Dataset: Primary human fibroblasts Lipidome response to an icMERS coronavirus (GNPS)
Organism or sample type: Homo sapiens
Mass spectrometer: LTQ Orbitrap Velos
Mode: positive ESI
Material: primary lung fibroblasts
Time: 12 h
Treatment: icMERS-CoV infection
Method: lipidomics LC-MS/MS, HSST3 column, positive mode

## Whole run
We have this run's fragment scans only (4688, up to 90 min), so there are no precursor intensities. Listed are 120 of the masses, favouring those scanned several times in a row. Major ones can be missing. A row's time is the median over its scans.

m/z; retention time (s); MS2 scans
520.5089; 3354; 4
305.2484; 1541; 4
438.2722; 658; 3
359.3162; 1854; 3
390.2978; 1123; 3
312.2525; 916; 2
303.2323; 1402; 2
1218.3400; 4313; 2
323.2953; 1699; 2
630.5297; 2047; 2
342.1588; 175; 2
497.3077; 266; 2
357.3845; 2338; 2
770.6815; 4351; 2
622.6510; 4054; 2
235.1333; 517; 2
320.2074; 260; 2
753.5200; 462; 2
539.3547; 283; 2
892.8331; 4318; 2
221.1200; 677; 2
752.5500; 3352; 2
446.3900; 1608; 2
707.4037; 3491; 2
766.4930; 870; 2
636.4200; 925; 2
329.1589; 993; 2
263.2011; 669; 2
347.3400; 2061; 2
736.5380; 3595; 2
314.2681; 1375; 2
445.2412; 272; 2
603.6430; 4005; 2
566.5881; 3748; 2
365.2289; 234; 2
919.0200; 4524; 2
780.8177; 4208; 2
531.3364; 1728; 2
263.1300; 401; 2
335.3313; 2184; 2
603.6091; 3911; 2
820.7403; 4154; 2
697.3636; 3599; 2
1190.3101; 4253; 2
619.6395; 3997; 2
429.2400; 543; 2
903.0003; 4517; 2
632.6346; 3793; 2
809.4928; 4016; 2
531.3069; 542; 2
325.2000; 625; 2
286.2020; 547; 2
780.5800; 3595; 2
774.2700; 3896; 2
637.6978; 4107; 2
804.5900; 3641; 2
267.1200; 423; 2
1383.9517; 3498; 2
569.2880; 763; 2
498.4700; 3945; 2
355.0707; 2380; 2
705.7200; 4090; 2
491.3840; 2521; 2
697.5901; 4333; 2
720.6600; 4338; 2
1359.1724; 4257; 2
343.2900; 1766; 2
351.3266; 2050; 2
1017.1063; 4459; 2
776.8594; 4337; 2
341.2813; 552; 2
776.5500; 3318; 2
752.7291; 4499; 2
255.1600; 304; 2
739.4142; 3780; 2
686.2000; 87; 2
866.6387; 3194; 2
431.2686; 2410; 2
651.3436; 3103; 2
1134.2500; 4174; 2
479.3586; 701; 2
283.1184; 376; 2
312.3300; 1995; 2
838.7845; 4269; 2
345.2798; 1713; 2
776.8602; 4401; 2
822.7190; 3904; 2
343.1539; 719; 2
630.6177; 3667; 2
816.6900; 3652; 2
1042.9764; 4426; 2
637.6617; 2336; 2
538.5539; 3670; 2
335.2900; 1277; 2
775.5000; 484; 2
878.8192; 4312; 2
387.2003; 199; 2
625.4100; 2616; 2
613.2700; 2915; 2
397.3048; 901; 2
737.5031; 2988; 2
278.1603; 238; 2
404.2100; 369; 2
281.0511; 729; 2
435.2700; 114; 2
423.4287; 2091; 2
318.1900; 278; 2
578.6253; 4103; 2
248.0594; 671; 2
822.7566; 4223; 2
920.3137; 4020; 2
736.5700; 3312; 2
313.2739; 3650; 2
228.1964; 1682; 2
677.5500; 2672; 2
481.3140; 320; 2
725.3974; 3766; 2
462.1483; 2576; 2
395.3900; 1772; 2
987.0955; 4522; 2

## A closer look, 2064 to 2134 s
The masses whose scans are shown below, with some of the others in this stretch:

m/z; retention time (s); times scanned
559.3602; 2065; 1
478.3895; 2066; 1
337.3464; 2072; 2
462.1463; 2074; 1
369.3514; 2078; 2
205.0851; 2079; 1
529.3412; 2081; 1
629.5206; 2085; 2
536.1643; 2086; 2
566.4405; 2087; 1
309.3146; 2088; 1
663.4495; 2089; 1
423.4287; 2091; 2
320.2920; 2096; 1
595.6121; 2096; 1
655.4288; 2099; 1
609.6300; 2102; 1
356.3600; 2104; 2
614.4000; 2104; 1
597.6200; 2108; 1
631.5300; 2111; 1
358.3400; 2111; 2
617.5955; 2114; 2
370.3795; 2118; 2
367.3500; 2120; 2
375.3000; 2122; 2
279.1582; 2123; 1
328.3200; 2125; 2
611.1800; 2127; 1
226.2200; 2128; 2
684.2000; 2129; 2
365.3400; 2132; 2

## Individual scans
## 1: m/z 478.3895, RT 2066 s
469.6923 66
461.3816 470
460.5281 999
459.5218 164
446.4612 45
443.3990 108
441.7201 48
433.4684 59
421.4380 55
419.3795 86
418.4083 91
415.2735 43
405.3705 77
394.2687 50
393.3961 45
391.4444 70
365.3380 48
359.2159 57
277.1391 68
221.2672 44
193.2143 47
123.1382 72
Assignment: Tentative composition C29H52NO4+. This scan alone may not settle the call. Much of the strong signal is not assigned to this ion.

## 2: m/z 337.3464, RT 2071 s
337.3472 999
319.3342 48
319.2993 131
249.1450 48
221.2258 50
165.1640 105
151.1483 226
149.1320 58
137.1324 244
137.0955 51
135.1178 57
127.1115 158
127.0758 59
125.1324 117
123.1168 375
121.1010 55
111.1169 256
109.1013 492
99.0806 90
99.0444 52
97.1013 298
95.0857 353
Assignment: Ion formula C23H45O+; adduct and structure open.
Peak formulas, by exact mass: 337.3472: precursor | 319.3342: C23H43+ (H2O lost) | 221.2258: C16H29+ | 165.1640: C12H21+ | 151.1483: C11H19+ | 149.1320: C11H17+ | 137.1324: C10H17+ | 135.1178: C10H15+ | 127.1115: C8H15O+ | 125.1324: C9H17+ | 123.1168: C9H15+ | 121.1010: C9H13+ | 111.1169: C8H15+ | 109.1013: C8H13+ | 99.0806: C6H11O+ | 97.1013: C7H13+ | 95.0857: C7H11+

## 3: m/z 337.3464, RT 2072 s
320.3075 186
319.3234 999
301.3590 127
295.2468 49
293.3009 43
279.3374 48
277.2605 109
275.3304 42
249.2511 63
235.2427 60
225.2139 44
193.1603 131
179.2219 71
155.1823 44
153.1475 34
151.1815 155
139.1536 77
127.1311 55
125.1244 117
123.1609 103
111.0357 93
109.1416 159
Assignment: Ion formula C23H45O+; adduct and structure open. This scan alone may not settle the call. Much of the strong signal is not assigned to this ion.

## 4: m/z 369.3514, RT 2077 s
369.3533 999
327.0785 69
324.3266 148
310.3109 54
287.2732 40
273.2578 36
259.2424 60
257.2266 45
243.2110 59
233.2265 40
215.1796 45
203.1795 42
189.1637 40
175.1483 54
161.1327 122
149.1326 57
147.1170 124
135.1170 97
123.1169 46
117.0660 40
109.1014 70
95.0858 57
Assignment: Ion formula C27H45+; adduct and structure open. Class: Steroids and steroid derivatives.
Peak formulas, by exact mass: 369.3533: precursor | 287.2732: C21H35+ (C6H10 lost) | 273.2578: C20H33+ (C7H12 lost) | 259.2424: C19H31+ | 257.2266: C19H29+ | 243.2110: C18H27+ | 233.2265: C17H29+ | 215.1796: C16H23+ | 203.1795: C15H23+ | 189.1637: C14H21+ | 175.1483: C13H19+ | 161.1327: C12H17+ | 149.1326: C11H17+ | 147.1170: C11H15+ | 135.1170: C10H15+ | 123.1169: C9H15+ | 109.1014: C8H13+ | 95.0858: C7H11+

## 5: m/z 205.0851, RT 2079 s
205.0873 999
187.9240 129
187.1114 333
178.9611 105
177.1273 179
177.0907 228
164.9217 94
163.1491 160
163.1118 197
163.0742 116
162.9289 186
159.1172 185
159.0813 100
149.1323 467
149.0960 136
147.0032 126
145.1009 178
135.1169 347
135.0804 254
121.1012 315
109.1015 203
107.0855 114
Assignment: Tentative composition C12H13O3+. This scan alone may not settle the call.

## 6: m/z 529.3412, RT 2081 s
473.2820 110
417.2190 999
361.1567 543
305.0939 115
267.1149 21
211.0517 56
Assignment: Tentative composition C32H50O4P+.
Peak formulas, by exact mass: 473.2820: C28H42O4P+ (C4H8 lost) | 417.2190: C24H34O4P+ | 361.1567: C20H26O4P+ | 305.0939: C16H18O4P+ | 211.0517: C10H12O3P+

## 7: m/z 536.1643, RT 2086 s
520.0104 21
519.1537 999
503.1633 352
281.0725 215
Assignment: Reads as siloxane background ion. This scan alone may not settle the call.

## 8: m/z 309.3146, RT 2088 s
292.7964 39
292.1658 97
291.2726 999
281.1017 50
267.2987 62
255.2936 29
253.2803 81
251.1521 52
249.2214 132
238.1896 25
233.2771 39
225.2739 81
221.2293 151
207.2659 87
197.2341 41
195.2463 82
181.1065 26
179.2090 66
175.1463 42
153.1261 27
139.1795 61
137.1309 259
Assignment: Ion formula C21H41O+; adduct and structure open. This scan alone may not settle the call.

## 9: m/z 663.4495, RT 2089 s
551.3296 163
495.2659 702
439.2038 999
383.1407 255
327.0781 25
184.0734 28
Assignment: [M+H]+ of C42H63O4P; probably Tris(2,4-di-tert-butylphenyl)phosphate, CC(C)(C)c1ccc(OP(=O)(Oc2ccc(C(C)(C)C)cc2C(C)(C)C)Oc2ccc(C(C)(C)C)cc2C(C)(C)C)c(C(C)(C)C)c1 or a near isomer. Class: Organic phosphoric acids and derivatives.
Peak formulas, by exact mass: 551.3296: C34H48O4P+ | 495.2659: C30H40O4P+ | 439.2038: C26H32O4P+ | 383.1407: C22H24O4P+
Possible structures for C42H63O4P [M+H]+ (probability): Tris(2,4-di-tert-butylphenyl)phosphate, CC(C)(C)c1ccc(OP(=O)(Oc2ccc(C(C)(C)C)cc2C(C)(C)C)Oc2ccc(C(C)(C)C)cc2C(C)(C)C)c(C(C)(C)C)c1 (45%) | tris(3,5-ditert-butylphenyl) phosphate, CC(C)(C)c1cc(OP(=O)(Oc2cc(C(C)(C)C)cc(C(C)(C)C)c2)Oc2cc(C(C)(C)C)cc(C(C)(C)C)c2)cc(C(C)(C)C)c1 (3%) | something else (52%)

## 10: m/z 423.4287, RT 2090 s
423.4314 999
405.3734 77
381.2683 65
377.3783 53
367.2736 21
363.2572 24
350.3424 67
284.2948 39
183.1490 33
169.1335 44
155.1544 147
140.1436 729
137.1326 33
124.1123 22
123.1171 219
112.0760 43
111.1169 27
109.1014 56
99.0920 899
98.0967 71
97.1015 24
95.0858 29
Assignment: Likely formula C27H54N2O ([M+H]+, ion C27H55N2O+).
Peak formulas, by exact mass: 423.4314: precursor | 377.3783: C26H49O+ (CH6N2 lost) | 350.3424: C23H44NO+ (C4H11N lost) | 284.2948: C18H38NO+ | 169.1335: C9H17N2O+ | 155.1544: C9H19N2+ | 140.1436: C9H18N+ | 123.1171: C9H15+ | 112.0760: C6H10NO+ | 109.1014: C8H13+ | 99.0920: C5H11N2+ | 98.0967: C6H12N+
Possible structures for C27H54N2O [M+H]+ (probability): N-(2,2,6,6-tetramethylpiperidin-4-yl)octadecanamide, CCCCCCCCCCCCCCCCCC(=O)NC1CC(C)(C)NC(C)(C)C1 (46%) | something else (54%)

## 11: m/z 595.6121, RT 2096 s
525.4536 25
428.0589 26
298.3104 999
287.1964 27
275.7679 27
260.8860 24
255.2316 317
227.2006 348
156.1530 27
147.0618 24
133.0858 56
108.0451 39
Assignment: Ion formula C38H79N2O2+; adduct and structure open.
Peak formulas, by exact mass: 298.3104: C19H40NO+ | 255.2316: C16H31O2+ | 227.2006: C14H27O2+

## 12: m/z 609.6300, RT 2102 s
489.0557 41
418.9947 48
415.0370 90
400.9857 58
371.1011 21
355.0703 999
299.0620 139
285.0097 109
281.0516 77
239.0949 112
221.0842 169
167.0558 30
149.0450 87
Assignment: Reads as siloxane background ion.

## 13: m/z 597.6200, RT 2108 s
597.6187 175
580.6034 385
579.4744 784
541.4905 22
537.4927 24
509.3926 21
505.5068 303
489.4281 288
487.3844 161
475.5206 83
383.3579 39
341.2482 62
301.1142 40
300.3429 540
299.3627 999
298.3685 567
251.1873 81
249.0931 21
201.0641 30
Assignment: Tentative composition C38H79N2O2+. The selected precursor is its M+2 isotope peak.

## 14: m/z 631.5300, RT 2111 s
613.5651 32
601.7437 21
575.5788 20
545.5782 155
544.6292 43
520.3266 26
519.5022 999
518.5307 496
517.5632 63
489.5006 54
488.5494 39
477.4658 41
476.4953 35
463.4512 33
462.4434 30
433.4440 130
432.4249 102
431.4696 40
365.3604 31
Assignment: Reads as inorganic or metal-containing ion. This scan alone may not settle the call.

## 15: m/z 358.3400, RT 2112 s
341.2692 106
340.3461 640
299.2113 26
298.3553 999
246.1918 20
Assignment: Tentative composition C20H44N3O2+. This scan alone may not settle the call. Much of the strong signal is not assigned to this ion.

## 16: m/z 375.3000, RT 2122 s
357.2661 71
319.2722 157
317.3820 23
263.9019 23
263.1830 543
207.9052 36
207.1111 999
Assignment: Tentative composition C23H39N2O2+. This scan alone may not settle the call.

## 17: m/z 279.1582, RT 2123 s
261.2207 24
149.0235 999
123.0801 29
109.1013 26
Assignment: Tentatively Dibutyl phthalate, CCCCOC(=O)c1ccccc1C(=O)OCCCC or a related isomer (C16H22O4, [M+H]+). Class: Benzene and substituted derivatives.
Peak formulas, by exact mass: 149.0235: C8H5O3+

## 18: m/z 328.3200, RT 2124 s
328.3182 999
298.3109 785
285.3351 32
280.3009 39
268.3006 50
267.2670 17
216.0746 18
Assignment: Likely formula C20H41NO2 ([M+H]+, ion C20H42NO2+).
Peak formulas, by exact mass: 328.3182: precursor | 298.3109: C19H40NO+ (CH2O lost) | 280.3009: C19H38N+ (CH4O2 lost) | 268.3006: C18H38N+ (C2H4O2 lost)
Possible structures for C20H41NO2 [M+H]+ (probability): NAE 18:0, CCCCCCCCCCCCCCCCCC(=O)NCCO (38%) | N,N-Dimethylsphingosine, CCCCCCCCCCCCCC=CC(O)C(CO)N(C)C (3%) | something else (59%)

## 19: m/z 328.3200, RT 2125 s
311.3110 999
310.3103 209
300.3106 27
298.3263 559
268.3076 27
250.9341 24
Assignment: Ion formula C20H42NO2+; adduct and structure open. Much of the strong signal is not assigned to this ion.

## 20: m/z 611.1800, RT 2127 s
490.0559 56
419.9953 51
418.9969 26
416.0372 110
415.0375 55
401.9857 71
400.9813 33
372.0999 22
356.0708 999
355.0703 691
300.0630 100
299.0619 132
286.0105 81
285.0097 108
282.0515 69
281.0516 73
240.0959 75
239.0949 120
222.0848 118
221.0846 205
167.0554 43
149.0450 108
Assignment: Reads as siloxane background ion.

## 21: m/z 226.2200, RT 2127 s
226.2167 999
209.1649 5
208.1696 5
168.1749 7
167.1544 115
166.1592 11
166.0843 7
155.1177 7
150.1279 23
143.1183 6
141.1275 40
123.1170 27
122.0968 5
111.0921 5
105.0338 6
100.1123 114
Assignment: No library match. Formula: undetermined.

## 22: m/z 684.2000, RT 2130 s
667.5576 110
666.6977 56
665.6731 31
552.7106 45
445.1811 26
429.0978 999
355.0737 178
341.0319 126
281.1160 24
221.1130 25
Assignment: Reads as siloxane background ion. This scan alone may not settle the call.

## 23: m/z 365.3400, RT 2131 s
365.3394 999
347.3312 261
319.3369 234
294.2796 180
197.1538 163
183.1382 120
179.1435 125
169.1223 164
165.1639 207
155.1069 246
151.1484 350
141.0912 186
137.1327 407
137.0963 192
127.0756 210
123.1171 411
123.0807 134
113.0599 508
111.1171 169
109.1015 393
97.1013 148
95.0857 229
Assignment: Ion formula C24H45O2+; adduct and structure open.
Peak formulas, by exact mass: 365.3394: precursor | 347.3312: C24H43O+ (H2O lost) | 319.3369: C23H43+ (CH2O2 lost) | 197.1538: C12H21O2+ | 183.1382: C11H19O2+ | 179.1435: C12H19O+ | 169.1223: C10H17O2+ | 165.1639: C12H21+ | 155.1069: C9H15O2+ | 151.1484: C11H19+ | 141.0912: C8H13O2+ | 137.1327: C10H17+ | 137.0963: C9H13O+ | 127.0756: C7H11O2+ | 123.1171: C9H15+ | 123.0807: C8H11O+ | 113.0599: C6H9O2+ | 111.1171: C8H15+ | 109.1015: C8H13+ | 97.1013: C7H13+ | 95.0857: C7H11+

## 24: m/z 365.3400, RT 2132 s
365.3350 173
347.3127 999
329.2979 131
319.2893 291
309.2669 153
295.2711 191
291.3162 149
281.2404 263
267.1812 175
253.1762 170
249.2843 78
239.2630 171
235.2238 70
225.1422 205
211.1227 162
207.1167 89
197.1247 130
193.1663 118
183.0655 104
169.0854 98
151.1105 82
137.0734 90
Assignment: Ion formula C24H45O2+; adduct and structure open. This scan alone may not settle the call. Much of the strong signal is not assigned to this ion.

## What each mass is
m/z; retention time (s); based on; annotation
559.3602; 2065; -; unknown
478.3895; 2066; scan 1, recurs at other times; tentatively C29H52NO4+ (the spectrum may be mixed) (perhaps background, or a peak's tail)
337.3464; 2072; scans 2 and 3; C23H45O+
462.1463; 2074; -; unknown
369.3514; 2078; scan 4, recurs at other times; C27H45+ (perhaps background, or a peak's tail)
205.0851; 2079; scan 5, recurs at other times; tentatively C12H13O3+ (perhaps background, or a peak's tail)
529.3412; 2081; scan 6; tentatively C32H50O4P+
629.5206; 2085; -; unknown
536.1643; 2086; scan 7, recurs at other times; probably a siloxane background ion (perhaps background, or a peak's tail)
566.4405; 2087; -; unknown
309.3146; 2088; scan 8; probably C21H41O+
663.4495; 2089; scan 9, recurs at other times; likely Tris(2,4-di-tert-butylphenyl)phosphate or an isomer, C42H63O4P [M+H]+, usually a lab contaminant (perhaps background, or a peak's tail)
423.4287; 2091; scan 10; probably C27H54N2O [M+H]+
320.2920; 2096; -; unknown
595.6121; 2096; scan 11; C38H79N2O2+
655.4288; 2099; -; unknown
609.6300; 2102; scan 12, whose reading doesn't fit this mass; unknown
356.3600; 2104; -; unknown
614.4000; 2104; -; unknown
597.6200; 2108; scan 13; perhaps an isotope peak of C38H79N2O2+
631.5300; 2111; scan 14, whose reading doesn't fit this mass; unknown
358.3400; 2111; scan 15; tentatively C20H44N3O2+ (the spectrum may be mixed)
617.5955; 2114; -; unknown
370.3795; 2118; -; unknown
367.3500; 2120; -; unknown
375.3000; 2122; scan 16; tentatively C23H39N2O2+
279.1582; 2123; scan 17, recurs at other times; tentatively Dibutyl phthalate or an isomer, C16H22O4 [M+H]+, usually a lab contaminant (perhaps background, or a peak's tail)
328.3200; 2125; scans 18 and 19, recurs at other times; probably C20H41NO2 [M+H]+ (perhaps background, or a peak's tail)
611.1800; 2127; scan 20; probably a siloxane background ion
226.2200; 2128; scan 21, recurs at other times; unknown (perhaps background, or a peak's tail)
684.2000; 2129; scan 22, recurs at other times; probably a siloxane background ion (perhaps background, or a peak's tail)
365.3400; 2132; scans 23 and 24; C24H45O2+